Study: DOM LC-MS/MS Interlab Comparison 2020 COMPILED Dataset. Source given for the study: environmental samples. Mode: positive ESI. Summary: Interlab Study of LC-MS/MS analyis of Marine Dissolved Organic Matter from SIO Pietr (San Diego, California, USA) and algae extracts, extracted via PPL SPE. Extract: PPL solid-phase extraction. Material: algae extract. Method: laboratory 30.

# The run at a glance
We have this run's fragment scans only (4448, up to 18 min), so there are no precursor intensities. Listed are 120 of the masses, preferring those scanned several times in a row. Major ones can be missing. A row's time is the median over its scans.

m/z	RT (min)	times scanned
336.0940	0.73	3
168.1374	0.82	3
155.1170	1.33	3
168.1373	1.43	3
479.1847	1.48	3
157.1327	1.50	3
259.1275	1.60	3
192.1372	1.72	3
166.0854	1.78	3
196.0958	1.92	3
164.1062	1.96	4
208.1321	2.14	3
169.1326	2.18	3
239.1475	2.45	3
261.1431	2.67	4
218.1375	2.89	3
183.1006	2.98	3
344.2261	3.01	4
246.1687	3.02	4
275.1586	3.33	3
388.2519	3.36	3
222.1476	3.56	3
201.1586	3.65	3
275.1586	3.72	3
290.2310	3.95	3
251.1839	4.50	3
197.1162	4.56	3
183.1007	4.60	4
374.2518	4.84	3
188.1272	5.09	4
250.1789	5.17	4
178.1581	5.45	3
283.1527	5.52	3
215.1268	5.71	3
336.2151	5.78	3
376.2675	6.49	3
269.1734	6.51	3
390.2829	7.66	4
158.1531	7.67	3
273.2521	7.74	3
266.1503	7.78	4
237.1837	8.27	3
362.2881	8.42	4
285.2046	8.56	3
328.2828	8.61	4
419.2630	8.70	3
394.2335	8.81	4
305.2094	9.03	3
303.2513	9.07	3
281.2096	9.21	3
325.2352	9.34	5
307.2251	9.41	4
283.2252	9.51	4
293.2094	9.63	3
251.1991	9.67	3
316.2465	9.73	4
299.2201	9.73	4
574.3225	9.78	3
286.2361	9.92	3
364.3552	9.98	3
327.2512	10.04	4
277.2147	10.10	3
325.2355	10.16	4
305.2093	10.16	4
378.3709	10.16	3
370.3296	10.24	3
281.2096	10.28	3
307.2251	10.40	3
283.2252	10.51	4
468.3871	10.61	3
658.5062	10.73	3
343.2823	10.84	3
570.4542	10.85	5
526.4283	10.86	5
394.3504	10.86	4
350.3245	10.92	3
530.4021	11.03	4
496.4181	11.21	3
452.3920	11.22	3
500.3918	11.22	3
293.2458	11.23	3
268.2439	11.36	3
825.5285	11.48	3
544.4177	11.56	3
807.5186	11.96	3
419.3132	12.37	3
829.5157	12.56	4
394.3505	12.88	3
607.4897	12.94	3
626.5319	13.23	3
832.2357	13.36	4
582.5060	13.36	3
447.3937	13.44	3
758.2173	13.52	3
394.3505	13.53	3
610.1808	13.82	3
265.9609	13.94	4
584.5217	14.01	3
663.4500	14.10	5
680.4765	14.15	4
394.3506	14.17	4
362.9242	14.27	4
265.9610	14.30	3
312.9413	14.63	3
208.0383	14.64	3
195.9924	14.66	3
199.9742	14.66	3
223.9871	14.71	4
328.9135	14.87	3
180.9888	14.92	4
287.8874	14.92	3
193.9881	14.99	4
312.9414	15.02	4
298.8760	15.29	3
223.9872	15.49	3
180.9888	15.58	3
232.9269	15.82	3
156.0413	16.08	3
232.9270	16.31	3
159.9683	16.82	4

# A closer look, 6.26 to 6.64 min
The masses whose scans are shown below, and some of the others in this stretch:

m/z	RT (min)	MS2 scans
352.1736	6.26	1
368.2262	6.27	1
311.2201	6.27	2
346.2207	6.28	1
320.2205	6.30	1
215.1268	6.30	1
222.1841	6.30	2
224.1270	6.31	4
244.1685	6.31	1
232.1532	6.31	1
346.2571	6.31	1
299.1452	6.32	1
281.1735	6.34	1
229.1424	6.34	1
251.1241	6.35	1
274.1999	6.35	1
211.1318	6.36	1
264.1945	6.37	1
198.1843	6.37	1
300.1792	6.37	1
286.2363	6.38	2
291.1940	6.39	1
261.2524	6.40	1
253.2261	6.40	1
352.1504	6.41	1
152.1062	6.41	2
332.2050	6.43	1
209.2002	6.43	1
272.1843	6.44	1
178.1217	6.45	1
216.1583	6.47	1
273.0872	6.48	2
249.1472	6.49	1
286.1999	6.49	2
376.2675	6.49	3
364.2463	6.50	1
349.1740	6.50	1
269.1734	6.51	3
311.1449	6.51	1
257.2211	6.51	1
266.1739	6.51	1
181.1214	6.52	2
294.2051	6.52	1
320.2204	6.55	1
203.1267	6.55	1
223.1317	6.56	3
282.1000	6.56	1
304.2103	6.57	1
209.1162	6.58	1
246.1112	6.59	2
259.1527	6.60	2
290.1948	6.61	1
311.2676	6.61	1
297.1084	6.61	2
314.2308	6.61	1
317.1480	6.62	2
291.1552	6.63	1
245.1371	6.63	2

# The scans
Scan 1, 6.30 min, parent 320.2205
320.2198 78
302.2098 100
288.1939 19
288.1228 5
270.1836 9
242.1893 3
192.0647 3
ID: C19H30NO3+; most likely C19H29NO3 as [M+H]+. No structure assigned.
Annotated peaks:
- 320.2198: C19H30NO3+ precursor
- 302.2098: C19H28NO2+ (H2O lost)
- 288.1939: C18H26NO2+ (CH4O lost)
- 270.1836: C18H24NO+

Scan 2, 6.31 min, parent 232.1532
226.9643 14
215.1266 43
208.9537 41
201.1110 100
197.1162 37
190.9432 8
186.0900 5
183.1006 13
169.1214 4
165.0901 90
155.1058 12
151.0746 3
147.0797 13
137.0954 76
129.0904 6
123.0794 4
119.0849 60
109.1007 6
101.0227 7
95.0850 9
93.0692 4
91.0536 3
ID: The ion is C11H22NO4+.
Annotated peaks:
- 215.1266: C11H19O4+ (NH3 lost)
- 201.1110: C10H17O4+ (CH5N lost)
- 197.1162: C11H17O3+ (H2O + NH3 lost)
- 183.1006: C10H15O3+
- 169.1214: C10H17O2+ (CH5NO2 lost)
- 165.0901: C10H13O2+
- 155.1058: C9H15O2+ (C2H7NO2 lost)
- 147.0797: C10H11O+
- 137.0954: C9H13O+
- 129.0904: C7H13O2+
- 119.0849: C9H11+
- 109.1007: C8H13+
- 101.0227: C4H5O3+
- 95.0850: C7H11+

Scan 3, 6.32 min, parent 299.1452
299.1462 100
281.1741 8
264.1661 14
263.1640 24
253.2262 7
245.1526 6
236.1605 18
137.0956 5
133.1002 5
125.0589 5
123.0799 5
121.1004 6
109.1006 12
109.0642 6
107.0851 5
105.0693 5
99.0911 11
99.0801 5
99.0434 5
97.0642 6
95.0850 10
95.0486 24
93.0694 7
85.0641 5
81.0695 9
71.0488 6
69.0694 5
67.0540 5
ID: Small ions: 137.0956 C9H13O+, 133.1002 C10H13+, 123.0799 C8H11O+, 121.1004 C9H13+, 109.1006 C8H13+, 109.0642 C7H9O+, 107.0851 C8H11+, 105.0693 C8H9+, 99.0911 C5H11N2+, 99.0801 C6H11O+, 99.0434 C5H7O2+, 97.0642 C6H9O+, 95.0850 C7H11+, 95.0486 C6H7O+, 93.0694 C7H9+, 85.0641 C5H9O+, 81.0695 C6H9+, 71.0488 C4H7O+, 69.0694 C5H9+, 67.0540 C5H7+.

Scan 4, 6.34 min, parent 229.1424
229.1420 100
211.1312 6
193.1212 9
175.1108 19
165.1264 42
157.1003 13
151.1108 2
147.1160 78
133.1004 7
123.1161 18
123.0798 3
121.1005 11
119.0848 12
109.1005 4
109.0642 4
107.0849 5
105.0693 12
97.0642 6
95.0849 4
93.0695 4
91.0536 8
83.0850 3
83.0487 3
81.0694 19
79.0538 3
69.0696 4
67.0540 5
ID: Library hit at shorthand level: FA 12:2;O2 | C12H20O4 | [M+H]+. (fatty acid).
Annotated peaks:
- 229.1420: C12H21O4+ precursor
- 193.1212: C12H17O2+ (2 H2O lost)
- 175.1108: C12H15O+ (3 H2O lost)
- 165.1264: C11H17O+ (CH2O2 + H2O lost)
- 157.1003: C12H13+
- 147.1160: C11H15+
- 133.1004: C10H13+
- 123.1161: C9H15+
- 123.0798: C8H11O+
- 121.1005: C9H13+
- 119.0848: C9H11+
- 109.1005: C8H13+
- 109.0642: C7H9O+
- 107.0849: C8H11+
- 105.0693: C8H9+
- 97.0642: C6H9O+
- 95.0849: C7H11+
- 93.0695: C7H9+
- 91.0536: C7H7+
- 83.0850: C6H11+
- 83.0487: C5H7O+
- 81.0694: C6H9+
- 79.0538: C6H7+
- 69.0696: C5H9+
- 67.0540: C5H7+

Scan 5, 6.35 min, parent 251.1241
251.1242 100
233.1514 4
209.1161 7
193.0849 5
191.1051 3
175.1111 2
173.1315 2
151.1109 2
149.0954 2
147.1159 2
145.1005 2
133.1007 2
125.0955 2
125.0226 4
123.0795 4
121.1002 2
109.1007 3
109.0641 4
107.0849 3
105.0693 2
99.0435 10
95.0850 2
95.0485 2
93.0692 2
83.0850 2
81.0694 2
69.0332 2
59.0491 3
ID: Comes out with scan 4, and the two masses fit one molecule, C12H20O4, as [M+H]+ there and [M+Na]+ here. The ion is then C12H20NaO4+.
Annotated peaks:
- 251.1242: C12H20NaO4+ precursor
- 209.1161: C12H17O3+
- 191.1051: C12H15O2+
- 175.1111: C12H15O+
- 151.1109: C10H15O+
- 149.0954: C10H13O+
- 147.1159: C11H15+
- 145.1005: C11H13+
- 133.1007: C10H13+
- 125.0955: C8H13O+
- 125.0226: C6H5O3+
- 123.0795: C8H11O+
- 121.1002: C9H13+
- 109.1007: C8H13+
- 109.0641: C7H9O+
- 107.0849: C8H11+
- 105.0693: C8H9+
- 99.0435: C5H7O2+
- 95.0850: C7H11+
- 95.0485: C6H7O+
- 93.0692: C7H9+
- 83.0850: C6H11+
- 81.0694: C6H9+
- 69.0332: C4H5O+
- 59.0491: C3H7O+

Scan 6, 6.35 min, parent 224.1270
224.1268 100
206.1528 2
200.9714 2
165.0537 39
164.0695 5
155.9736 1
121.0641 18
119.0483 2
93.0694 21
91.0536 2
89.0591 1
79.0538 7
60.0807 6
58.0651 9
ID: The ion is C12H18NO3+.
Annotated peaks:
- 224.1268: C12H18NO3+ precursor
- 165.0537: C9H9O3+ (C3H9N lost)
- 164.0695: C9H10NO2+ (C3H8O lost)
- 121.0641: C8H9O+
- 119.0483: C8H7O+
- 93.0694: C7H9+
- 91.0536: C7H7+
- 79.0538: C6H7+
- 60.0807: C3H10N+
- 58.0651: C3H8N+

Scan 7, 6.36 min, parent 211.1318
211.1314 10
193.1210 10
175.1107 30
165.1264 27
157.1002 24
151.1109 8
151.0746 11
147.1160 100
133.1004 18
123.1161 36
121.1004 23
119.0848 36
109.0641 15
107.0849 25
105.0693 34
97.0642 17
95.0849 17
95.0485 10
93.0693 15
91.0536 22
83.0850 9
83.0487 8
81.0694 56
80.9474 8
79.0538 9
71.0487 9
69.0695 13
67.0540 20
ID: Tentatively the lipid FA 12:2;O2 (C12H20O4, [M+H-H2O]+).
Annotated peaks:
- 211.1314: C12H19O3+ precursor
- 193.1210: C12H17O2+ (H2O lost)
- 175.1107: C12H15O+ (2 H2O lost)
- 165.1264: C11H17O+ (CH2O2 lost)
- 157.1002: C12H13+ (3 H2O lost)
- 151.1109: C10H15O+ (C2H4O2 lost)
- 151.0746: C9H11O2+ (C3H8O lost)
- 147.1160: C11H15+ (CH2O2 + H2O lost)
- 133.1004: C10H13+ (C2H6O3 lost)
- 123.1161: C9H15+ (C3H4O3 lost)
- 121.1004: C9H13+ (C3H6O3 lost)
- 119.0848: C9H11+ (C3H8O3 lost)
- 109.0641: C7H9O+
- 107.0849: C8H11+
- 105.0693: C8H9+
- 97.0642: C6H9O+
- 95.0849: C7H11+
- 95.0485: C6H7O+
- 93.0693: C7H9+
- 91.0536: C7H7+
- 83.0850: C6H11+
- 83.0487: C5H7O+
- 81.0694: C6H9+
- 79.0538: C6H7+
- 71.0487: C4H7O+
- 69.0695: C5H9+
- 67.0540: C5H7+

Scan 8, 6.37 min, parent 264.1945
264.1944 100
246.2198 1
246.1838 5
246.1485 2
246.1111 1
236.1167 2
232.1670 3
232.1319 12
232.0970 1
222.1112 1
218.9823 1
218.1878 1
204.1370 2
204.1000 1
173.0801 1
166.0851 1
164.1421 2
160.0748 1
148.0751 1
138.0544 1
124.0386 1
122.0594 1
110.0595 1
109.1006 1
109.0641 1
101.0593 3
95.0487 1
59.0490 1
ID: C16H26NO2+; most likely C16H25NO2 as [M+H]+. No structure assigned.

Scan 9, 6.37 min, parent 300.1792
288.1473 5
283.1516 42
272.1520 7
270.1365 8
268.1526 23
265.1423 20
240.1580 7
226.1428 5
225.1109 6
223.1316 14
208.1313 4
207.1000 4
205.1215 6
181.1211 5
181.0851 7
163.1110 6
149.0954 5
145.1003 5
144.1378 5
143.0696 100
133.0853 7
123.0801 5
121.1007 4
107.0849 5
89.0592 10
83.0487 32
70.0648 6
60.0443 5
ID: The ion is C15H26NO5+.
Annotated peaks:
- 283.1516: C15H23O5+ (NH3 lost)
- 268.1526: C14H22NO4+ (CH4O lost)
- 265.1423: C15H21O4+ (H2O + NH3 lost)
- 240.1580: C13H22NO3+ (C2H4O2 lost)
- 226.1428: C12H20NO3+ (C3H6O2 lost)
- 225.1109: C12H17O4+ (C3H9NO lost)
- 223.1316: C13H19O3+ (C2H7NO2 lost)
- 208.1313: C12H18NO2+ (C3H8O3 lost)
- 207.1000: C12H15O3+
- 205.1215: C13H17O2+
- 181.1211: C11H17O2+
- 181.0851: C10H13O3+
- 163.1110: C11H15O+
- 149.0954: C10H13O+
- 145.1003: C11H13+
- 143.0696: C7H11O3+
- 133.0853: C6H13O3+
- 123.0801: C8H11O+
- 121.1007: C9H13+
- 107.0849: C8H11+
- 89.0592: C4H9O2+
- 83.0487: C5H7O+

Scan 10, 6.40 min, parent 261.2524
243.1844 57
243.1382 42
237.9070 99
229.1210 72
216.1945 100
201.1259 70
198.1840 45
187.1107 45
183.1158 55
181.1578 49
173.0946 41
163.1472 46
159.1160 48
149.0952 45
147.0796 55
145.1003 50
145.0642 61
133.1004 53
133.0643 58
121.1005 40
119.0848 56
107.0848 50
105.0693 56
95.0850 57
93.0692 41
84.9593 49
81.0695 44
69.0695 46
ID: Ion formula probably C14H33N2O2+. Another ion of the same compound would help confirm this.

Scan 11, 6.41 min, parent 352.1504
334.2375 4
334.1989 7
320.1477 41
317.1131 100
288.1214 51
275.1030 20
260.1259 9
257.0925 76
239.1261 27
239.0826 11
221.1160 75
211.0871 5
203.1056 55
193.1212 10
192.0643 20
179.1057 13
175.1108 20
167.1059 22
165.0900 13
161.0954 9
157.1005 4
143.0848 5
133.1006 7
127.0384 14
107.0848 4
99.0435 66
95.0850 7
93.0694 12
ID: Ion formula probably C15H27ClNO6+.
Annotated peaks:
- 317.1131: C15H22ClO5+ (H2O + NH3 lost)
- 275.1030: C13H20ClO4+ (C2H7NO2 lost)
- 257.0925: C13H18ClO3+
- 239.1261: C13H19O4+
- 239.0826: C13H16ClO2+
- 221.1160: C13H17O3+
- 211.0871: C12H16ClO+
- 203.1056: C13H15O2+
- 193.1212: C12H17O2+
- 192.0643: C10H10NO3+
- 179.1057: C11H15O2+
- 175.1108: C12H15O+
- 167.1059: C10H15O2+
- 165.0900: C10H13O2+
- 161.0954: C11H13O+
- 157.1005: C12H13+
- 143.0848: C11H11+
- 133.1006: C10H13+
- 127.0384: C6H7O3+
- 107.0848: C8H11+
- 99.0435: C5H7O2+
- 95.0850: C7H11+
- 93.0694: C7H9+

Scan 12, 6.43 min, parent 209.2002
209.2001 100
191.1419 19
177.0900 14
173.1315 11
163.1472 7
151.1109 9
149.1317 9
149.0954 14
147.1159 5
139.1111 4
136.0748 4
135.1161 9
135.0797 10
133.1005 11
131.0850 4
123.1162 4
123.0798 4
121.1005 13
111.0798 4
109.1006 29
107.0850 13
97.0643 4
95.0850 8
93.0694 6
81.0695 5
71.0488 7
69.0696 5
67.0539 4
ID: The ion is C13H25N2+. A better scan would help confirm this.

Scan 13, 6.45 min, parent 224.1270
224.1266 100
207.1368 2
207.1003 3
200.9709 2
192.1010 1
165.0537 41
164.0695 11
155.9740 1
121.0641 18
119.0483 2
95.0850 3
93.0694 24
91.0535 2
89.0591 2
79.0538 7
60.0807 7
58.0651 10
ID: The ion is C12H18NO3+.
Annotated peaks:
- 224.1266: C12H18NO3+ precursor
- 207.1003: C12H15O3+ (NH3 lost)
- 165.0537: C9H9O3+ (C3H9N lost)
- 164.0695: C9H10NO2+ (C3H8O lost)
- 121.0641: C8H9O+
- 119.0483: C8H7O+
- 95.0850: C7H11+
- 93.0694: C7H9+
- 91.0535: C7H7+
- 79.0538: C6H7+
- 60.0807: C3H10N+
- 58.0651: C3H8N+

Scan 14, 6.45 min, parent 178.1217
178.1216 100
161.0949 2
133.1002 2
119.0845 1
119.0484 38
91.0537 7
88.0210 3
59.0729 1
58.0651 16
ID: The ion is C11H16NO+.
Chance of each structure for C11H16NO [M]+:
- 18% (3-formylphenyl)methyl-trimethylazanium, C[N+](C)(C)Cc1cccc(C=O)c1
- 18% (2-formylphenyl)methyl-trimethylazanium, C[N+](C)(C)Cc1ccccc1C=O
- 16% trimethyl(phenacyl)azanium, C[N+](C)(C)CC(=O)c1ccccc1
- 4% (4-formylphenyl)methyl-trimethylazanium, C[N+](C)(C)Cc1ccc(C=O)cc1
- 44% something else
Annotated peaks:
- 178.1216: C11H16NO+ precursor
- 161.0949: C11H13O+ (NH3 lost)
- 133.1002: C10H13+ (CH3NO lost)
- 119.0484: C8H7O+ (C3H9N lost)
- 91.0537: C7H7+ (C4H9NO lost)
- 58.0651: C3H8N+

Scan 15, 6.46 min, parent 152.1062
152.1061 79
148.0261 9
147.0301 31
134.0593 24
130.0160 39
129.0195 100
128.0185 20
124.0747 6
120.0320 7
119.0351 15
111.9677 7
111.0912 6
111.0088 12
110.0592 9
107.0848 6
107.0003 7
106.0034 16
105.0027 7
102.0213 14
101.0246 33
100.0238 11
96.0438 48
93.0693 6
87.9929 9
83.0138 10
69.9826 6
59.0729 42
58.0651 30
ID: Ion formula probably C9H14NO+.

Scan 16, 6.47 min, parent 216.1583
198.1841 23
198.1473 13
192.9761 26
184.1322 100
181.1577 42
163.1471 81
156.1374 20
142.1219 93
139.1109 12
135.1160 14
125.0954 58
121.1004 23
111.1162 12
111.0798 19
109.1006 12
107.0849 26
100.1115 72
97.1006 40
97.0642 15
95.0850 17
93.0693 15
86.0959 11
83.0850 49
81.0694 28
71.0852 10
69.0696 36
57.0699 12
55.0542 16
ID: The ion is C11H22NO3+.
Annotated peaks:
- 198.1473: C11H20NO2+ (H2O lost)
- 184.1322: C10H18NO2+ (CH4O lost)
- 156.1374: C9H18NO+ (C2H4O2 lost)
- 142.1219: C8H16NO+ (C3H6O2 lost)
- 139.1109: C9H15O+ (C2H7NO2 lost)
- 135.1160: C10H15+
- 125.0954: C8H13O+ (C3H9NO2 lost)
- 121.1004: C9H13+
- 111.1162: C8H15+
- 111.0798: C7H11O+
- 109.1006: C8H13+
- 107.0849: C8H11+
- 100.1115: C6H14N+
- 97.1006: C7H13+
- 97.0642: C6H9O+
- 95.0850: C7H11+
- 93.0693: C7H9+
- 86.0959: C5H12N+
- 83.0850: C6H11+
- 81.0694: C6H9+
- 71.0852: C5H11+
- 69.0696: C5H9+
- 57.0699: C4H9+
- 55.0542: C4H7+

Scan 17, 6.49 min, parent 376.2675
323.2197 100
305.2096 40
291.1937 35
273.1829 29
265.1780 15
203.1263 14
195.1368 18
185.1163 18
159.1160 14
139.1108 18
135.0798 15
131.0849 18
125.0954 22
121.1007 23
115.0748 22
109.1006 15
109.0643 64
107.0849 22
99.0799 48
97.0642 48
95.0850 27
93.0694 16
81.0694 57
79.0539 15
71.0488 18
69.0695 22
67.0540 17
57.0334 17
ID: C19H38NO6+; most likely C19H34O6 as [M+NH4]+. No structure assigned.
Annotated peaks:
- 323.2197: C19H31O4+ (2 H2O + NH3 lost)
- 305.2096: C19H29O3+
- 291.1937: C18H27O3+
- 273.1829: C18H25O2+
- 265.1780: C16H25O3+
- 203.1263: C10H19O4+
- 195.1368: C12H19O2+
- 185.1163: C10H17O3+
- 159.1160: C12H15+
- 139.1108: C9H15O+
- 135.0798: C9H11O+
- 131.0849: C10H11+
- 125.0954: C8H13O+
- 121.1007: C9H13+
- 115.0748: C6H11O2+
- 109.1006: C8H13+
- 109.0643: C7H9O+
- 107.0849: C8H11+
- 99.0799: C6H11O+
- 97.0642: C6H9O+
- 95.0850: C7H11+
- 93.0694: C7H9+
- 81.0694: C6H9+
- 79.0539: C6H7+
- 71.0488: C4H7O+
- 69.0695: C5H9+
- 67.0540: C5H7+
- 57.0334: C3H5O+

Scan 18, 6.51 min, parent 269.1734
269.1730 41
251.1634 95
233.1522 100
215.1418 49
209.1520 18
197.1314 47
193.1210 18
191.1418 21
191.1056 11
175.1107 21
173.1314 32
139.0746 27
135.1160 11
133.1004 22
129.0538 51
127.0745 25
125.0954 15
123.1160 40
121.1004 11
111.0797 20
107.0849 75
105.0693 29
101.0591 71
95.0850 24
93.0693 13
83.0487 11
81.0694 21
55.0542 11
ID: The ion is C15H25O4+.
Annotated peaks:
- 269.1730: C15H25O4+ precursor
- 251.1634: C15H23O3+ (H2O lost)
- 233.1522: C15H21O2+ (2 H2O lost)
- 215.1418: C15H19O+ (3 H2O lost)
- 209.1520: C13H21O2+ (C2H4O2 lost)
- 197.1314: C15H17+
- 193.1210: C12H17O2+ (C3H8O2 lost)
- 191.1418: C13H19O+ (C2H6O3 lost)
- 191.1056: C12H15O2+
- 175.1107: C12H15O+
- 173.1314: C13H17+
- 139.0746: C8H11O2+
- 135.1160: C10H15+
- 133.1004: C10H13+
- 129.0538: C6H9O3+
- 127.0745: C7H11O2+
- 125.0954: C8H13O+
- 123.1160: C9H15+
- 121.1004: C9H13+
- 111.0797: C7H11O+
- 107.0849: C8H11+
- 105.0693: C8H9+
- 101.0591: C5H9O2+
- 95.0850: C7H11+
- 93.0693: C7H9+
- 83.0487: C5H7O+
- 81.0694: C6H9+
- 55.0542: C4H7+

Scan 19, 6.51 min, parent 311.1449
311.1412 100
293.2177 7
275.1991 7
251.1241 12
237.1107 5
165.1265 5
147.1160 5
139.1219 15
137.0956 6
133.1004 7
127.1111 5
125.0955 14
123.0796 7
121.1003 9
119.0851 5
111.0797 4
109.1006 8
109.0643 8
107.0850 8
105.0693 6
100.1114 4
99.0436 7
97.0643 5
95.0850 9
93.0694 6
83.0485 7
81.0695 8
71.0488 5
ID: Losses from the precursor: C2H4O2 to 251.1241. Candidate ion formulas, none certain: C12H19N6O4+, score 0.60. If right, neutral C12H18N6O4, [M+H]+. If C12H19N6O4+: assigned product ions: 251.1241 C10H15N6O2+, 139.1219 C8H15N2+, 127.1111 C8H15O+, 125.0955 C8H13O+, 123.0796 C8H11O+, 111.0797 C7H11O+, 109.1006 C8H13+, 109.0643 C7H9O+, 107.0850 C8H11+, 105.0693 C8H9+, 100.1114 C6H14N+, 99.0436 C5H7O2+, 97.0643 C6H9O+, 95.0850 C7H11+, 93.0694 C7H9+, 83.0485 C5H7O+, 81.0695 C6H9+, 71.0488 C4H7O+.

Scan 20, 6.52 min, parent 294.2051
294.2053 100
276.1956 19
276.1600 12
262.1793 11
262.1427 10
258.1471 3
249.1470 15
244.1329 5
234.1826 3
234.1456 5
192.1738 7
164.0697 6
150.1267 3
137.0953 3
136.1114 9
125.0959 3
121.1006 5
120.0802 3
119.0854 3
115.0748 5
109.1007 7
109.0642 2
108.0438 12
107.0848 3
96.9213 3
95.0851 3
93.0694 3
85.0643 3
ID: C17H28NO3+; most likely C17H27NO3 as [M+H]+. No structure assigned.
Annotated peaks:
- 294.2053: C17H28NO3+ precursor
- 262.1793: C16H24NO2+ (CH4O lost)
- 249.1470: C15H21O3+ (C2H7N lost)
- 192.1738: C13H22N+
- 164.0697: C9H10NO2+
- 150.1267: C10H16N+
- 137.0953: C9H13O+
- 136.1114: C9H14N+
- 125.0959: C8H13O+
- 121.1006: C9H13+
- 120.0802: C8H10N+
- 119.0854: C9H11+
- 115.0748: C6H11O2+
- 109.1007: C8H13+
- 109.0642: C7H9O+
- 108.0438: C6H6NO+
- 107.0848: C8H11+
- 95.0851: C7H11+
- 93.0694: C7H9+
- 85.0643: C5H9O+

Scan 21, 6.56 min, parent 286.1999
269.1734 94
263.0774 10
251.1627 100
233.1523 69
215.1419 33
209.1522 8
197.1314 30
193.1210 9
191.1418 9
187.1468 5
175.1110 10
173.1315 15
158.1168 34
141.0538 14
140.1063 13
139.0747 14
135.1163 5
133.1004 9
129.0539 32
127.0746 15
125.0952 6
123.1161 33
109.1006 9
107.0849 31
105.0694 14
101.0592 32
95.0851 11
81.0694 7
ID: The ion is C15H28NO4+.
Annotated peaks:
- 269.1734: C15H25O4+ (NH3 lost)
- 251.1627: C15H23O3+ (H2O + NH3 lost)
- 233.1523: C15H21O2+ (2 H2O + NH3 lost)
- 215.1419: C15H19O+
- 209.1522: C13H21O2+ (C2H7NO2 lost)
- 197.1314: C15H17+
- 193.1210: C12H17O2+
- 191.1418: C13H19O+
- 187.1468: C14H19+
- 175.1110: C12H15O+
- 173.1315: C13H17+
- 158.1168: C8H16NO2+
- 141.0538: C7H9O3+
- 139.0747: C8H11O2+
- 135.1163: C10H15+
- 133.1004: C10H13+
- 129.0539: C6H9O3+
- 127.0746: C7H11O2+
- 125.0952: C8H13O+
- 123.1161: C9H15+
- 109.1006: C8H13+
- 107.0849: C8H11+
- 105.0694: C8H9+
- 101.0592: C5H9O2+
- 95.0851: C7H11+
- 81.0694: C6H9+

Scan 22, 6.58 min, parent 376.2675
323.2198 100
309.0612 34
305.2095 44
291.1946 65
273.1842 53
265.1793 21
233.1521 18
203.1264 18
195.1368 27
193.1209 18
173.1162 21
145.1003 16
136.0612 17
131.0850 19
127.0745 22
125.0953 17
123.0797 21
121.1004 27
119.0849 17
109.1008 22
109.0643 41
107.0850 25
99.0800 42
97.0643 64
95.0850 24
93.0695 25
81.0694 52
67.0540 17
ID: C19H38NO6+; most likely C19H34O6 as [M+NH4]+. No structure assigned.
Annotated peaks:
- 323.2198: C19H31O4+ (2 H2O + NH3 lost)
- 305.2095: C19H29O3+
- 291.1946: C18H27O3+
- 273.1842: C18H25O2+
- 203.1264: C10H19O4+
- 195.1368: C12H19O2+
- 193.1209: C12H17O2+
- 173.1162: C9H17O3+
- 145.1003: C11H13+
- 131.0850: C10H11+
- 127.0745: C7H11O2+
- 125.0953: C8H13O+
- 123.0797: C8H11O+
- 121.1004: C9H13+
- 119.0849: C9H11+
- 109.1008: C8H13+
- 109.0643: C7H9O+
- 107.0850: C8H11+
- 99.0800: C6H11O+
- 97.0643: C6H9O+
- 95.0850: C7H11+
- 93.0695: C7H9+
- 81.0694: C6H9+
- 67.0540: C5H7+

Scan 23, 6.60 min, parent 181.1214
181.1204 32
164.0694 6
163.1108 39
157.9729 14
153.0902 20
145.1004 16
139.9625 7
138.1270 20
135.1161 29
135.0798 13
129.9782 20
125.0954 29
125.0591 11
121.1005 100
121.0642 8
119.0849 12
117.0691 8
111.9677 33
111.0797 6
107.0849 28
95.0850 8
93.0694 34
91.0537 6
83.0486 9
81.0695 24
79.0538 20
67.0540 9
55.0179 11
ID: The ion is C11H17O2+.
Annotated peaks:
- 181.1204: C11H17O2+ precursor
- 163.1108: C11H15O+ (H2O lost)
- 153.0902: C9H13O2+ (C2H4 lost)
- 145.1004: C11H13+ (2 H2O lost)
- 135.1161: C10H15+ (CH2O2 lost)
- 135.0798: C9H11O+ (C2H6O lost)
- 125.0954: C8H13O+ (C3H4O lost)
- 125.0591: C7H9O2+ (C4H8 lost)
- 121.1005: C9H13+ (C2H4O2 lost)
- 121.0642: C8H9O+ (C3H8O lost)
- 119.0849: C9H11+ (C2H6O2 lost)
- 117.0691: C9H9+
- 111.0797: C7H11O+ (C4H6O lost)
- 107.0849: C8H11+ (C3H6O2 lost)
- 95.0850: C7H11+ (C4H6O2 lost)
- 93.0694: C7H9+ (C4H8O2 lost)
- 91.0537: C7H7+ (C4H10O2 lost)
- 83.0486: C5H7O+ (C6H10O lost)
- 81.0695: C6H9+
- 79.0538: C6H7+
- 67.0540: C5H7+
- 55.0179: C3H3O+

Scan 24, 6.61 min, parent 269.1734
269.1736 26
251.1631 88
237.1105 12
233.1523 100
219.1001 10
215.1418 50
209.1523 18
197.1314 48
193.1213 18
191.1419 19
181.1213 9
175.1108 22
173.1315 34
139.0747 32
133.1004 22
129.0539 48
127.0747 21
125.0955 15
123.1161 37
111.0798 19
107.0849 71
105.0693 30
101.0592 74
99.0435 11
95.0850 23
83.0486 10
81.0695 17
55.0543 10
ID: The ion is C15H25O4+.
Annotated peaks:
- 269.1736: C15H25O4+ precursor
- 251.1631: C15H23O3+ (H2O lost)
- 233.1523: C15H21O2+ (2 H2O lost)
- 215.1418: C15H19O+ (3 H2O lost)
- 209.1523: C13H21O2+ (C2H4O2 lost)
- 197.1314: C15H17+
- 193.1213: C12H17O2+ (C3H8O2 lost)
- 191.1419: C13H19O+ (C2H6O3 lost)
- 181.1213: C11H17O2+ (C4H8O2 lost)
- 175.1108: C12H15O+
- 173.1315: C13H17+
- 139.0747: C8H11O2+
- 133.1004: C10H13+
- 129.0539: C6H9O3+
- 127.0747: C7H11O2+
- 125.0955: C8H13O+
- 123.1161: C9H15+
- 111.0798: C7H11O+
- 107.0849: C8H11+
- 105.0693: C8H9+
- 101.0592: C5H9O2+
- 99.0435: C5H7O2+
- 95.0850: C7H11+
- 83.0486: C5H7O+
- 81.0695: C6H9+
- 55.0543: C4H7+

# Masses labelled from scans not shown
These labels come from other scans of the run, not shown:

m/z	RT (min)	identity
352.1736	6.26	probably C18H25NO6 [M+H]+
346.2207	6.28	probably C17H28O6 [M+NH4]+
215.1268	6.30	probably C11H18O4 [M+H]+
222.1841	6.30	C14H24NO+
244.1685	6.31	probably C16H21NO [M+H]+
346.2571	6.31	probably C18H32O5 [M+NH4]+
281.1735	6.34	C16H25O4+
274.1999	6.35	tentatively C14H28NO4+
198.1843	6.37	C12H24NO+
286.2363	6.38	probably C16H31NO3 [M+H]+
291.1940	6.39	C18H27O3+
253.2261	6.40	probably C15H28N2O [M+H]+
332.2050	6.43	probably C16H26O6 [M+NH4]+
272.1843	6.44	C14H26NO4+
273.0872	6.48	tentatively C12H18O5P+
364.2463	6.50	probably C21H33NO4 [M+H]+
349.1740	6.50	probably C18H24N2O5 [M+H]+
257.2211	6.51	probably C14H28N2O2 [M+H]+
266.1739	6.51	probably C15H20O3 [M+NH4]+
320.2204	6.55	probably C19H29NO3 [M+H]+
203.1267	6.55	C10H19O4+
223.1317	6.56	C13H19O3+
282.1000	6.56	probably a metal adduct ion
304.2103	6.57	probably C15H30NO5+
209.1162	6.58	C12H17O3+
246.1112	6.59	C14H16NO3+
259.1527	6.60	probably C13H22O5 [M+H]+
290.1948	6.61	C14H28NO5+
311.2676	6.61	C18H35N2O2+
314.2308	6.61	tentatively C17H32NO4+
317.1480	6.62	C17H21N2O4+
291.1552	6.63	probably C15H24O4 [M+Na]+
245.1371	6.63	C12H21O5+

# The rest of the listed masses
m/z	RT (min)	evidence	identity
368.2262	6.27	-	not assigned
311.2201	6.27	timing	probably [M+H-H2O]+ of the molecule that gives 346.2571 (C18H32O5)
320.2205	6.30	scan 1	probably C19H29NO3 [M+H]+
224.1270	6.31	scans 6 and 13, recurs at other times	C12H18NO3+ (perhaps background, or a peak's tail)
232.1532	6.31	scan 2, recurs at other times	C11H22NO4+ (perhaps background, or a peak's tail)
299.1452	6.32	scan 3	not assigned
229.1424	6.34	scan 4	putatively FA 12:2;O2, C12H20O4 [M+H]+
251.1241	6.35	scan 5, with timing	probably [M+Na]+ of the molecule that gives 229.1424 (putatively FA 12:2;O2)
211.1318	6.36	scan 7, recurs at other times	tentatively FA 12:2;O2, C12H20O4 [M+H-H2O]+ (perhaps background, or a peak's tail)
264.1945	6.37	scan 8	probably C16H25NO2 [M+H]+
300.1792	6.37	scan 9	C15H26NO5+
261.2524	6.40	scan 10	tentatively C14H33N2O2+
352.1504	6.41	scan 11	tentatively C15H27ClNO6+
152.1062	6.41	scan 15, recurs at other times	tentatively C9H14NO+ (perhaps background, or a peak's tail)
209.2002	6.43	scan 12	probably C13H25N2+
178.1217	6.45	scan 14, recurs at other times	C11H16NO+ (perhaps background, or a peak's tail)
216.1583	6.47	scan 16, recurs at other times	C11H22NO3+ (perhaps background, or a peak's tail)
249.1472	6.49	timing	probably [M+H]+ of the molecule that gives 266.1739 (C15H20O3)
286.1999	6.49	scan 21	C15H28NO4+
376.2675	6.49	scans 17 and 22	probably C19H34O6 [M+NH4]+
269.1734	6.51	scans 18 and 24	C15H25O4+
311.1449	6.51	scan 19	not assigned
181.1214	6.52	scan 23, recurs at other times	C11H17O2+ (perhaps background, or a peak's tail)
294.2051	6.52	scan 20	probably C17H27NO3 [M+H]+
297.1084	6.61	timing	probably [M+K]+ of the molecule that gives 259.1527 (C13H22O5)

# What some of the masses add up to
- At 6.31 min, 2 masses probably come from one molecule, C18H32O5: 346.2571 [M+NH4]+ and 311.2201 [M+H-H2O]+.
- At 6.34 min, 2 masses probably come from one molecule, putatively FA 12:2;O2 (C12H20O4): 229.1424 [M+H]+ and 251.1241 [M+Na]+.
- At 6.51 min, 2 masses probably come from one molecule, C15H20O3: 266.1739 [M+NH4]+ and 249.1472 [M+H]+.
- At 6.60 min, 2 masses probably come from one molecule, C13H22O5: 259.1527 [M+H]+ and 297.1084 [M+K]+.